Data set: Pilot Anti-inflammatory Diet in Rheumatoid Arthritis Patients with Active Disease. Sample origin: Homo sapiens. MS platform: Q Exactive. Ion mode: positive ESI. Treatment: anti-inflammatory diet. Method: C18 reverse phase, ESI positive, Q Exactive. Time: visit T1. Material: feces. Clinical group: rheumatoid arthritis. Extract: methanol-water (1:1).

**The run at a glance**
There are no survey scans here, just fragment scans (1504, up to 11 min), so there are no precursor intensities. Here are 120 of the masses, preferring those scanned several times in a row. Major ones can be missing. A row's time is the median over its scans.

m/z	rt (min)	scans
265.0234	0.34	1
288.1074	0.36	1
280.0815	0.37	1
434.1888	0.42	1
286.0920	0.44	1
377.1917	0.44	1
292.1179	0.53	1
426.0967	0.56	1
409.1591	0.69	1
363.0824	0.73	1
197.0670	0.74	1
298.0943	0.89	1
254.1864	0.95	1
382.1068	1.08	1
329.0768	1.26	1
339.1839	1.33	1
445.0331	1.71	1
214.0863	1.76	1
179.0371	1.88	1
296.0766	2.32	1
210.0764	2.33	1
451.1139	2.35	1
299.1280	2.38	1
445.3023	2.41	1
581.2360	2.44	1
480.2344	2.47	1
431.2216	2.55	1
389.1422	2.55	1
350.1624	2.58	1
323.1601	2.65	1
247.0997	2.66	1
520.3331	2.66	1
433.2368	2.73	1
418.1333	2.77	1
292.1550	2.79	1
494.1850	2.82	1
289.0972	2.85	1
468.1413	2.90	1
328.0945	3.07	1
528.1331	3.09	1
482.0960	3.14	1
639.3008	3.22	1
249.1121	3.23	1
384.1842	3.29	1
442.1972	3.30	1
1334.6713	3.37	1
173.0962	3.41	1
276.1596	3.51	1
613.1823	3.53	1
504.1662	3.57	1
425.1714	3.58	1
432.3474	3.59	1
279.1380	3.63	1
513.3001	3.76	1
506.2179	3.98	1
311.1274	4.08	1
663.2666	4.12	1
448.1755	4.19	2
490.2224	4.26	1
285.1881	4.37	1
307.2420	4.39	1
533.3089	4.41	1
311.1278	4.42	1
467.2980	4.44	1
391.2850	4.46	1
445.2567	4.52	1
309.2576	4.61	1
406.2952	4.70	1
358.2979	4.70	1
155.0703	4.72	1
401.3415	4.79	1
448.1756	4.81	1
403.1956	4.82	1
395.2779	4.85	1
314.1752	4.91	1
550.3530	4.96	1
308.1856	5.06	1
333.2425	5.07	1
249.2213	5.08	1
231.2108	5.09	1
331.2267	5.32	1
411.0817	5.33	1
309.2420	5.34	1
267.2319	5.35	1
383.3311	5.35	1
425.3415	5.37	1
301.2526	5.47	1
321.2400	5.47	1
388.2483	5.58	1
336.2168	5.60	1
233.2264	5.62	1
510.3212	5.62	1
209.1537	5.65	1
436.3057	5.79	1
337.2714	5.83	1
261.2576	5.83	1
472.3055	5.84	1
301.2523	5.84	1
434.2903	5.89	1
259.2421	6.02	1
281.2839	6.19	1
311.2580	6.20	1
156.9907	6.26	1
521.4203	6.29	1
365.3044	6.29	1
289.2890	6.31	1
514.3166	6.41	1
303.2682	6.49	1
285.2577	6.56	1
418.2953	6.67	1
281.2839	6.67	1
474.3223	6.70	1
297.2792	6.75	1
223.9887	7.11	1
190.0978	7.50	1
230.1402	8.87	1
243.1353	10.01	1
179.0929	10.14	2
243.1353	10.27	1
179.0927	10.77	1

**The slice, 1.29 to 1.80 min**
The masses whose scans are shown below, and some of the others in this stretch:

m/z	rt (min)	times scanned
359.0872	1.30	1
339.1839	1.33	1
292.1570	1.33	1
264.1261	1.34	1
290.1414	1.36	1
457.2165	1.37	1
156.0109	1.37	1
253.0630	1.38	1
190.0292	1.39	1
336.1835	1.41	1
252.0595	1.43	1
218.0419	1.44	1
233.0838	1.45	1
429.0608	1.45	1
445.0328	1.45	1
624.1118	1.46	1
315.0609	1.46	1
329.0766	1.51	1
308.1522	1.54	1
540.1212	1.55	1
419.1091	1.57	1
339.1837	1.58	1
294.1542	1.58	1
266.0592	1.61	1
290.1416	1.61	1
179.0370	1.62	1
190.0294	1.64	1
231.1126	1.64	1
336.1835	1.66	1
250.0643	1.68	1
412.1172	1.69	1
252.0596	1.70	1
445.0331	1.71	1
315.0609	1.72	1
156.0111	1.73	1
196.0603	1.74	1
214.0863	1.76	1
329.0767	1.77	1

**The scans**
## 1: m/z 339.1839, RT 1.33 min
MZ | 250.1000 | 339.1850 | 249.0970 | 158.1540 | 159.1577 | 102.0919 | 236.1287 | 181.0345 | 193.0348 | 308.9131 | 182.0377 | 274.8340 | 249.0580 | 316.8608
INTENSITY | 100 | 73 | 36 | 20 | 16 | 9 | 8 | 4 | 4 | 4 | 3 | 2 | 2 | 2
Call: By mass alone: 158.1540 C9H20NO+, 102.0919 C5H12NO+. No formula scored well. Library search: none.

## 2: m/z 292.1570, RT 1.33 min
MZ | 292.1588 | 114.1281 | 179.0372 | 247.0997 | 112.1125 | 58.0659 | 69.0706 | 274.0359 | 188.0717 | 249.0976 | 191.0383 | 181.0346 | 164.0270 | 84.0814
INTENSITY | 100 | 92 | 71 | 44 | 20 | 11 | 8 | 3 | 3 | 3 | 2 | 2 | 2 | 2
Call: [M+H]+ of C16H22ClN3, probably Desethylchloroquine, CCNCCCC(C)Nc1ccnc2cc(Cl)ccc12. (p = 0.77). Likely class: Quinolines and derivatives.
Structure candidates for C16H22ClN3 [M+H]+, most likely first: Desethylchloroquine, CCNCCCC(C)Nc1ccnc2cc(Cl)ccc12, p=77%; CC(CCCN(C)C)Nc1ccnc2cc(Cl)ccc12, p=3%; none of these, p=20%
Peak assignments: 292.1588 C16H23ClN3+ precursor; 247.0997 C14H16ClN2+ loss of C2H7N; 179.0372 C9H8ClN2+ loss of C7H15N; 114.1281 C7H16N+ loss of C9H7ClN2; 112.1125 C7H14N+ loss of C9H9ClN2; 69.0706 C5H9+; 58.0659 C3H8N+

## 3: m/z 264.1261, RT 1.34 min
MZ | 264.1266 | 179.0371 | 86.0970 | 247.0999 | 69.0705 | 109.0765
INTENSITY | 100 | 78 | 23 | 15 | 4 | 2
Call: [M+H]+ of C14H18ClN3, probably Didesethyl Chloroquine, CC(CCCN)Nc1ccnc2cc(Cl)ccc12. (p = 0.84). Likely class: Quinolines and derivatives.
Structure candidates for C14H18ClN3 [M+H]+, most likely first: Didesethyl Chloroquine, CC(CCCN)Nc1ccnc2cc(Cl)ccc12, p=84%; none of these, p=16%
Peak assignments: 264.1266 C14H19ClN3+ precursor; 247.0999 C14H16ClN2+ loss of NH3; 179.0371 C9H8ClN2+ loss of C5H11N; 86.0970 C5H12N+ loss of C9H7ClN2; 69.0705 C5H9+ loss of C9H10ClN3

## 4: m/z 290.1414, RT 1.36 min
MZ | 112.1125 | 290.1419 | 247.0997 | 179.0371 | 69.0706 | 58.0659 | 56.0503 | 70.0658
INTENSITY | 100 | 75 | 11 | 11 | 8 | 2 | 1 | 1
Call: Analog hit: Cletoquine | CC(CCCNCCO)Nc1ccnc2cc(Cl)ccc12 | [M+H]+ | delta -18.0106 | -H2O. (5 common, 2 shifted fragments) That gives C16H21ClN3+. The link is tentative.
Peak assignments: 290.1419 C16H21ClN3+ precursor; 247.0997 C14H16ClN2+ loss of C2H5N; 179.0371 C9H8ClN2+ loss of C7H13N; 112.1125 C7H14N+ loss of C9H7ClN2; 70.0658 C4H8N+; 69.0706 C5H9+; 58.0659 C3H8N+; 56.0503 C3H6N+

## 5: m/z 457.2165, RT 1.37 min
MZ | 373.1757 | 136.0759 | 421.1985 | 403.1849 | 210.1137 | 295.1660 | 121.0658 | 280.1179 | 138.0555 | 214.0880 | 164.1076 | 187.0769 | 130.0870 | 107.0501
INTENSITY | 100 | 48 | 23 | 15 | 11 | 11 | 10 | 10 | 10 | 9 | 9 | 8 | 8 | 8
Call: C21H33N2O9+; most likely C21H32N2O9 as [M+H]+. No structure assigned. (p = 0.90). Likely class: Carboxylic acids and derivatives.
Peak assignments: 421.1985 C21H29N2O7+ loss of 2 H2O; 403.1849 C18H29NO9+•; 373.1757 C20H25N2O5+; 295.1660 C15H23N2O4+ loss of C6H10O5; 280.1179 C14H18NO5+ loss of C7H15NO4; 210.1137 C11H16NO3+; 164.1076 C10H14NO+; 138.0555 C7H8NO2+; 136.0759 C8H10NO+; 130.0870 C6H12NO2+; 121.0658 C8H9O+; 107.0501 C7H7O+

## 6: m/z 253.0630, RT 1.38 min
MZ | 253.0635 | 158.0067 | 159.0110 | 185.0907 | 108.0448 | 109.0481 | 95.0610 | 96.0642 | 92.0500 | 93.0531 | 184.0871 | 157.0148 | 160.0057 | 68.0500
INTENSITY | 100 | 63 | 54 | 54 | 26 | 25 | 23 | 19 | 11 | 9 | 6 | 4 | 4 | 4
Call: By mass alone: 108.0448 C6H6NO+, 95.0610 C5H7N2+, 92.0500 C6H6N+, 68.0500 C4H6N+. No formula scored well. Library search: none.

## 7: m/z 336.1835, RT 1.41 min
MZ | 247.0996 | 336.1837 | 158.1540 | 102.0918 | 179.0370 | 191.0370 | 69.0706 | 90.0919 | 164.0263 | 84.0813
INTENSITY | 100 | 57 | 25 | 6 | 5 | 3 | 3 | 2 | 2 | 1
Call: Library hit: Hydroxychloroquine; C18H26ClN3O; [M+H]+; c1(Cl)ccc2c(NC(C)CCCN(CC)CCO)ccnc2c1. Class: Quinolines and derivatives.
Peak assignments: 336.1837 C18H27ClN3O+ precursor; 247.0996 C14H16ClN2+ loss of C4H11NO; 191.0370 C10H8ClN2+ loss of C8H19NO; 179.0370 C9H8ClN2+ loss of C9H19NO; 164.0263 C9H7ClN+ loss of C9H20N2O; 158.1540 C9H20NO+ loss of C9H7ClN2; 102.0918 C5H12NO+; 90.0919 C4H12NO+; 84.0813 C5H10N+; 69.0706 C5H9+

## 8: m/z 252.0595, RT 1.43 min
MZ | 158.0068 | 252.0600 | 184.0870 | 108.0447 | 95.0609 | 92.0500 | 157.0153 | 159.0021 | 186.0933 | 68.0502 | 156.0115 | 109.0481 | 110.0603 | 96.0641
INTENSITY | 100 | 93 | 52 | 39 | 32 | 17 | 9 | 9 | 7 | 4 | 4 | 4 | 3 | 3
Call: By mass alone: 95.0609 C5H7N2+. No formula scored well. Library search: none.

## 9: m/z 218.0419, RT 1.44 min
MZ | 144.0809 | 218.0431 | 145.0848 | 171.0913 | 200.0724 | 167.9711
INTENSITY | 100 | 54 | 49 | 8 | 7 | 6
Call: Tentative composition C9H9NNaO4+. Another ion of the same compound would help confirm this. Much of the strong signal is not assigned to this ion.

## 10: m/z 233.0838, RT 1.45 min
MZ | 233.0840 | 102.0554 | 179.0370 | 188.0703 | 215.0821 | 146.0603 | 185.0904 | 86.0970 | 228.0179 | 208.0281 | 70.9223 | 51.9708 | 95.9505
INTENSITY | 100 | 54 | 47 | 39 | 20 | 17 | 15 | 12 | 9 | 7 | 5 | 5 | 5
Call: No formula scored well. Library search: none.

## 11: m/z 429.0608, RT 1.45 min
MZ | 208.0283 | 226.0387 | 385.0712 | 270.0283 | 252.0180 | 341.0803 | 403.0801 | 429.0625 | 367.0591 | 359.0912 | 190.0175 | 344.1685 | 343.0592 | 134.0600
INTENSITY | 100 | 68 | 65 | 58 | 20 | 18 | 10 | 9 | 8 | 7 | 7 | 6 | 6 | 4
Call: Precursor loses CO2 to 385.0712. No formula scored well. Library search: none.

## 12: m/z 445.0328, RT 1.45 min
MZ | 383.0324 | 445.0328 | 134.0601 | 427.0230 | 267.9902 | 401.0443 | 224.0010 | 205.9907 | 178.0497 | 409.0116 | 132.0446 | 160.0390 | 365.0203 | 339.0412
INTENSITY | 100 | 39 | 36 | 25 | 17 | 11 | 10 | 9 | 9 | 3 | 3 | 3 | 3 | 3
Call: Precursor loses H2O to 427.0230, CO2 to 401.0443. No formula scored well. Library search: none.

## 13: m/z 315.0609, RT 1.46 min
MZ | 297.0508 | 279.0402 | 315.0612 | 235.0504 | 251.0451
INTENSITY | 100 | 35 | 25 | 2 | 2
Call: C15H11N2O6+; most likely C15H10N2O6 as [M+H]+. No structure assigned. (p = 0.96).
Peak assignments: 315.0612 C15H11N2O6+ precursor; 297.0508 C15H9N2O5+ loss of H2O

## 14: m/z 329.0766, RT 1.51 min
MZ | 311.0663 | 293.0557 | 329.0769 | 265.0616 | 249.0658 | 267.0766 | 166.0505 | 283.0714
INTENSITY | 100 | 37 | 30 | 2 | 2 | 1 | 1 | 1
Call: C16H13N2O6+; most likely C16H12N2O6 as [M+H]+. No structure assigned. (p = 0.98).
Structure candidates for C16H12N2O6 [M+H]+, most likely first: Actinocin, Cc1c2oc3c(C)ccc(C(=O)O)c3nc-2c(C(=O)O)c(N)c1=O, p=25%; O=C(O)c1cccc(N=CC=Nc2cccc(C(=O)O)c2O)c1O, p=8%; O=C(O)c1cc(N=CC=Nc2ccc(O)c(C(=O)O)c2)ccc1O, p=6%; O=C(O)c1ccc(N=CC=Nc2ccc(C(=O)O)c(O)c2)cc1O, p=4%; none of these, p=57%
Peak assignments: 329.0769 C16H13N2O6+ precursor; 311.0663 C16H11N2O5+ loss of H2O; 293.0557 C16H9N2O4+ loss of 2 H2O

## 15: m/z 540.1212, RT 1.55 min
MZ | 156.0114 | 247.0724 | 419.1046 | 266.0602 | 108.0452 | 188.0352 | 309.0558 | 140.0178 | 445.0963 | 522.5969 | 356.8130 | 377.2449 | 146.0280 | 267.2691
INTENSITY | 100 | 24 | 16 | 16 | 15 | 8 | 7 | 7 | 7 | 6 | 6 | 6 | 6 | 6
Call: C21H26N5O8S2+; most likely C21H25N5O8S2 as [M+H]+. No structure assigned. (p = 0.74).
Peak assignments: 247.0724 C12H11N2O4+; 188.0352 C10H6NO3+; 156.0114 C6H6NO2S+; 146.0280 C5H8NO2S+; 108.0452 C6H6NO+

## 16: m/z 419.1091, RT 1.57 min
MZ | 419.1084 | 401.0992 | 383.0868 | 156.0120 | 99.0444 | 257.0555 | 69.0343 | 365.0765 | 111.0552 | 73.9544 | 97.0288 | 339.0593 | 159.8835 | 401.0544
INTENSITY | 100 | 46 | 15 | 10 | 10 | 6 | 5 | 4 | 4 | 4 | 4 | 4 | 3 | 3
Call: Precursor loses H2O to 401.0992. By mass alone: 111.0552 C5H7N2O+, 99.0444 C5H7O2+, 97.0288 C5H5O2+. Tentative formulas, best first: C19H18F2N4O3P+, score 0.19. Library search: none.

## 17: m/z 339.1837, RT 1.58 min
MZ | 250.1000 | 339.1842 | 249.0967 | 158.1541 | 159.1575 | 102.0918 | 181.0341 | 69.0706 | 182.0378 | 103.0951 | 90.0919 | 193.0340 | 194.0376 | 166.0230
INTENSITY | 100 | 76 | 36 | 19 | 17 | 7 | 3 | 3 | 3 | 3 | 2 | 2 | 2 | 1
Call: By mass alone: 158.1541 C9H20NO+, 102.0918 C5H12NO+. No formula scored well. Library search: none.

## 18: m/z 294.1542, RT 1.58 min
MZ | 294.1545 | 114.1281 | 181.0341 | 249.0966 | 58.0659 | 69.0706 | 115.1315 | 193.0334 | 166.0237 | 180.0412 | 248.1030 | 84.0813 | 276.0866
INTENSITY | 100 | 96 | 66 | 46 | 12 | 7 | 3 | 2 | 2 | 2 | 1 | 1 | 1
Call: Precursor loses C2H7N to 249.0966. By mass alone: 114.1281 C7H16N+. No formula scored well. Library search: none.

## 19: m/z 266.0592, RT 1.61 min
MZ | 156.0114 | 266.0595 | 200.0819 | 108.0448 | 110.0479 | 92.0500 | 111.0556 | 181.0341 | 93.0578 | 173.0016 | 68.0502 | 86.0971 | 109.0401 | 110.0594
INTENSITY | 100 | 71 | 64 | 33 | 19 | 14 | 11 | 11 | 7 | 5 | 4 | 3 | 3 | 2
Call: Ion formula C11H12N3O3S+; adduct and structure open. (p = 0.99). Likely class: Benzene and substituted derivatives.
Peak assignments: 266.0595 C11H12N3O3S+ precursor; 200.0819 C11H10N3O+ loss of H2O2S; 173.0016 C5H5N2O3S+ loss of C6H7N; 156.0114 C6H6NO2S+ loss of C5H6N2O; 111.0556 C5H7N2O+ loss of C6H5NO2S; 110.0479 C5H6N2O+•; 108.0448 C6H6NO+ loss of C5H6N2O2S; 92.0500 C6H6N+ loss of C5H6N2O3S

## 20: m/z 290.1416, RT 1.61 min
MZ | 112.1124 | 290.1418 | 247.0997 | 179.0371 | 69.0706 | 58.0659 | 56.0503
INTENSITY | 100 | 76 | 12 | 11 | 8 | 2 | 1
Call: Ion formula C16H21ClN3+; adduct and structure open. (p = 0.92). Likely class: Quinolines and derivatives.
Peak assignments: 290.1418 C16H21ClN3+ precursor; 247.0997 C14H16ClN2+ loss of C2H5N; 179.0371 C9H8ClN2+ loss of C7H13N; 112.1124 C7H14N+ loss of C9H7ClN2; 69.0706 C5H9+

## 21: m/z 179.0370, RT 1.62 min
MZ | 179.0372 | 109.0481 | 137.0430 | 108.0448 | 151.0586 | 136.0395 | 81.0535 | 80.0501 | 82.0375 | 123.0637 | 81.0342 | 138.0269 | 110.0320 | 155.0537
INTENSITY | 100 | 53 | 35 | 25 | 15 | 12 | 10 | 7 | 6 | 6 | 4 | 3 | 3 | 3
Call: No formula scored well. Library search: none.

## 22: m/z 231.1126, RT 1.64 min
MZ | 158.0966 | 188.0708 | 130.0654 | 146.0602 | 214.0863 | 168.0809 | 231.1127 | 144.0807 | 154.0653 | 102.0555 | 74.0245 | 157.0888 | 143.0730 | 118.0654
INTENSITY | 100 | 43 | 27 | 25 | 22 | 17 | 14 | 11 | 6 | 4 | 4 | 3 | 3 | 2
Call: Putatively Tetrahydroharman-3-carboxylic acid (C13H14N2O2, [M+H]+): CC1NC(C(=O)O)Cc2c1[nH]c1ccccc21 Regioisomers cannot be ruled out by MS2. Compound class: Harmala alkaloids.
Peak assignments: 231.1127 C13H15N2O2+ precursor; 214.0863 C13H12NO2+ loss of NH3; 188.0708 C11H10NO2+ loss of C2H5N; 168.0809 C12H10N+ loss of CH5NO2; 158.0966 C11H12N+ loss of C2H3NO2; 154.0653 C11H8N+ loss of C2H7NO2; 146.0602 C9H8NO+ loss of C4H7NO; 144.0807 C10H10N+ loss of C3H5NO2; 130.0654 C9H8N+ indolylmethyl (quinolinium); 118.0654 C8H8N+ loss of C5H7NO2; 102.0555 C4H8NO2+ loss of C9H7N; 74.0245 C2H4NO2+ loss of C11H11N

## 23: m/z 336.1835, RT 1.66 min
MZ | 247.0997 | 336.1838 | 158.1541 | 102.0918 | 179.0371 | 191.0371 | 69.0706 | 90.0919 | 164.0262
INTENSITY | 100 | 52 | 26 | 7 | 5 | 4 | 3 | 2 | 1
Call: Putatively Hydroxychloroquine (C18H26ClN3O, [M+H]+): CCN(CCO)CCCC(C)Nc1ccnc2cc(Cl)ccc12 A positional isomer or stereoisomer could give the same spectrum. Belongs to Organoheterocyclic compounds / Quinolines and derivatives.
Peak assignments: 336.1838 C18H27ClN3O+ precursor; 247.0997 C14H16ClN2+ loss of C4H11NO; 191.0371 C10H8ClN2+ loss of C8H19NO; 179.0371 C9H8ClN2+ loss of C9H19NO; 164.0262 C9H7ClN+ loss of C9H20N2O; 158.1541 C9H20NO+ loss of C9H7ClN2; 102.0918 C5H12NO+; 90.0919 C4H12NO+; 69.0706 C5H9+

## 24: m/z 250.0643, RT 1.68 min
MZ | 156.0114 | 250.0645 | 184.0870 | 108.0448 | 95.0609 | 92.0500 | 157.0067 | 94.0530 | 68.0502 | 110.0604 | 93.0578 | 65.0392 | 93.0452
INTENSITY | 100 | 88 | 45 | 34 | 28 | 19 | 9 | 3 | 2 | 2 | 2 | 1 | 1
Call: Putatively Sulfapyridine (C11H11N3O2S, [M+H]+): Nc1ccc(S(=O)(=O)Nc2ccccn2)cc1. (Benzenoids > Benzene and substituted derivatives).
Peak assignments: 250.0645 C11H12N3O2S+ precursor; 184.0870 C11H10N3+ loss of H2O2S; 157.0067 C5H5N2O2S+ loss of C6H7N; 156.0114 C6H6NO2S+ loss of C5H6N2; 108.0448 C6H6NO+ loss of C5H6N2OS; 95.0609 C5H7N2+ loss of C6H5NO2S; 92.0500 C6H6N+ loss of C5H6N2O2S; 65.0392 C5H5+ loss of C6H7N3O2S

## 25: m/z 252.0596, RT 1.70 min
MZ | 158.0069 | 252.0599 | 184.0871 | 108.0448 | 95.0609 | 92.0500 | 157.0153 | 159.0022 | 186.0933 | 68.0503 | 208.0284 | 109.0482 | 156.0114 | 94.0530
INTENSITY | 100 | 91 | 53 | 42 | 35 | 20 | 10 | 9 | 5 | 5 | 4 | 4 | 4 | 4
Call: By mass alone: 95.0609 C5H7N2+. No formula scored well. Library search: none.

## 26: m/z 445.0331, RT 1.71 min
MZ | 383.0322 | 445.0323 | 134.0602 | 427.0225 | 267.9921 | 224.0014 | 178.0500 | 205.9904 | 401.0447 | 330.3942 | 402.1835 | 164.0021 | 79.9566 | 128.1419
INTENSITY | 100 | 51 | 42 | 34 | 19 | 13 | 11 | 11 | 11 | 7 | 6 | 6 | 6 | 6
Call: Precursor loses H2O to 427.0225, CO2 to 401.0447. No formula scored well. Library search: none.

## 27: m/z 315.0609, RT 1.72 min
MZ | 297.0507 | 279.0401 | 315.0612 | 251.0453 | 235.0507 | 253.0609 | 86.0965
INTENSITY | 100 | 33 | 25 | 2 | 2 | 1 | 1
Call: C15H11N2O6+; most likely C15H10N2O6 as [M+H]+. No structure assigned. (p = 0.96).
Peak assignments: 315.0612 C15H11N2O6+ precursor; 297.0507 C15H9N2O5+ loss of H2O

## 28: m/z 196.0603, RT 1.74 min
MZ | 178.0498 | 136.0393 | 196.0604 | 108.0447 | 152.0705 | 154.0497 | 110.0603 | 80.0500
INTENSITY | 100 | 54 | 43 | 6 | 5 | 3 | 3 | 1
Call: C9H10NO4+; most likely C9H9NO4 as [M+H]+. No structure assigned. (p = 0.97).
Peak assignments: 196.0604 C9H10NO4+ precursor; 178.0498 C9H8NO3+ loss of H2O; 152.0705 C8H10NO2+ loss of CO2; 136.0393 C7H6NO2+ loss of C2H4O2; 108.0447 C6H6NO+ loss of C3H4O3

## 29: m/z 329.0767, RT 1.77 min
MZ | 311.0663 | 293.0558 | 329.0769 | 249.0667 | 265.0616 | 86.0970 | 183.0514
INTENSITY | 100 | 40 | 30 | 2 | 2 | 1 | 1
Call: C16H13N2O6+; most likely C16H12N2O6 as [M+H]+. No structure assigned. (p = 0.98).
Structure candidates for C16H12N2O6 [M+H]+, most likely first: Actinocin, Cc1c2oc3c(C)ccc(C(=O)O)c3nc-2c(C(=O)O)c(N)c1=O, p=25%; O=C(O)c1cccc(N=CC=Nc2cccc(C(=O)O)c2O)c1O, p=8%; O=C(O)c1cc(N=CC=Nc2ccc(O)c(C(=O)O)c2)ccc1O, p=6%; O=C(O)c1ccc(N=CC=Nc2ccc(C(=O)O)c(O)c2)cc1O, p=4%; none of these, p=57%
Peak assignments: 329.0769 C16H13N2O6+ precursor; 311.0663 C16H11N2O5+ loss of H2O; 293.0558 C16H9N2O4+ loss of 2 H2O

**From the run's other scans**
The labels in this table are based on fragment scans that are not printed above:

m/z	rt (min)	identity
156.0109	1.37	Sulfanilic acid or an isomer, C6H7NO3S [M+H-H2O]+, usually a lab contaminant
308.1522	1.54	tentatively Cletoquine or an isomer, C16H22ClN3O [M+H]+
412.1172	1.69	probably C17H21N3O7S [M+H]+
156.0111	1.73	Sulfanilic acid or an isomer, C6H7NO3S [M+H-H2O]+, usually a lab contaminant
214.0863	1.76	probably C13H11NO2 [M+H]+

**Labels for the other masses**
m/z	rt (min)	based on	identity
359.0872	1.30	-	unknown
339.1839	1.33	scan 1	unknown
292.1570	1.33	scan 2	likely Desethylchloroquine, C16H22ClN3 [M+H]+
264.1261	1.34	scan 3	likely Didesethyl Chloroquine, C14H18ClN3 [M+H]+
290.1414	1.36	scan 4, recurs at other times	C16H21ClN3+ (perhaps background, or a peak's tail)
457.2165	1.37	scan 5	probably C21H32N2O9 [M+H]+
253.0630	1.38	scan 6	unknown
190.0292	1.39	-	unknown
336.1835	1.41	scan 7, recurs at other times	putatively Hydroxychloroquine, C18H26ClN3O [M+H]+ (perhaps background, or a peak's tail)
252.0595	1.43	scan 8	unknown
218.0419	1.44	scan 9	tentatively C9H9NNaO4+ (the spectrum may be mixed)
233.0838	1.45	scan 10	unknown
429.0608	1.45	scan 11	unknown
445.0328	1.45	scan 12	unknown
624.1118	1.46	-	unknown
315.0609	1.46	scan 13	probably C15H10N2O6 [M+H]+
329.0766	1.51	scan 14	probably C16H12N2O6 [M+H]+
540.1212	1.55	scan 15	probably C21H25N5O8S2 [M+H]+
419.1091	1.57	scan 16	unknown
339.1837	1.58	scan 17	unknown
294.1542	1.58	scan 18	unknown
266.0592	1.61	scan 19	C11H12N3O3S+
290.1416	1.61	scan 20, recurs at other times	C16H21ClN3+ (perhaps background, or a peak's tail)
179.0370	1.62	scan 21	unknown
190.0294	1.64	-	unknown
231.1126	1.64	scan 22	putatively Tetrahydroharman-3-carboxylic acid, C13H14N2O2 [M+H]+
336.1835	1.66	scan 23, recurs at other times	putatively Hydroxychloroquine, C18H26ClN3O [M+H]+ (perhaps background, or a peak's tail)
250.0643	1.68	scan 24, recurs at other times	putatively Sulfapyridine, C11H11N3O2S [M+H]+, often an added standard (perhaps background, or a peak's tail)
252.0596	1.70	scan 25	unknown
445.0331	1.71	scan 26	unknown
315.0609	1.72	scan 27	probably C15H10N2O6 [M+H]+
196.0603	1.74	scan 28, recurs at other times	probably C9H9NO4 [M+H]+ (perhaps background, or a peak's tail)
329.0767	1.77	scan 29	probably C16H12N2O6 [M+H]+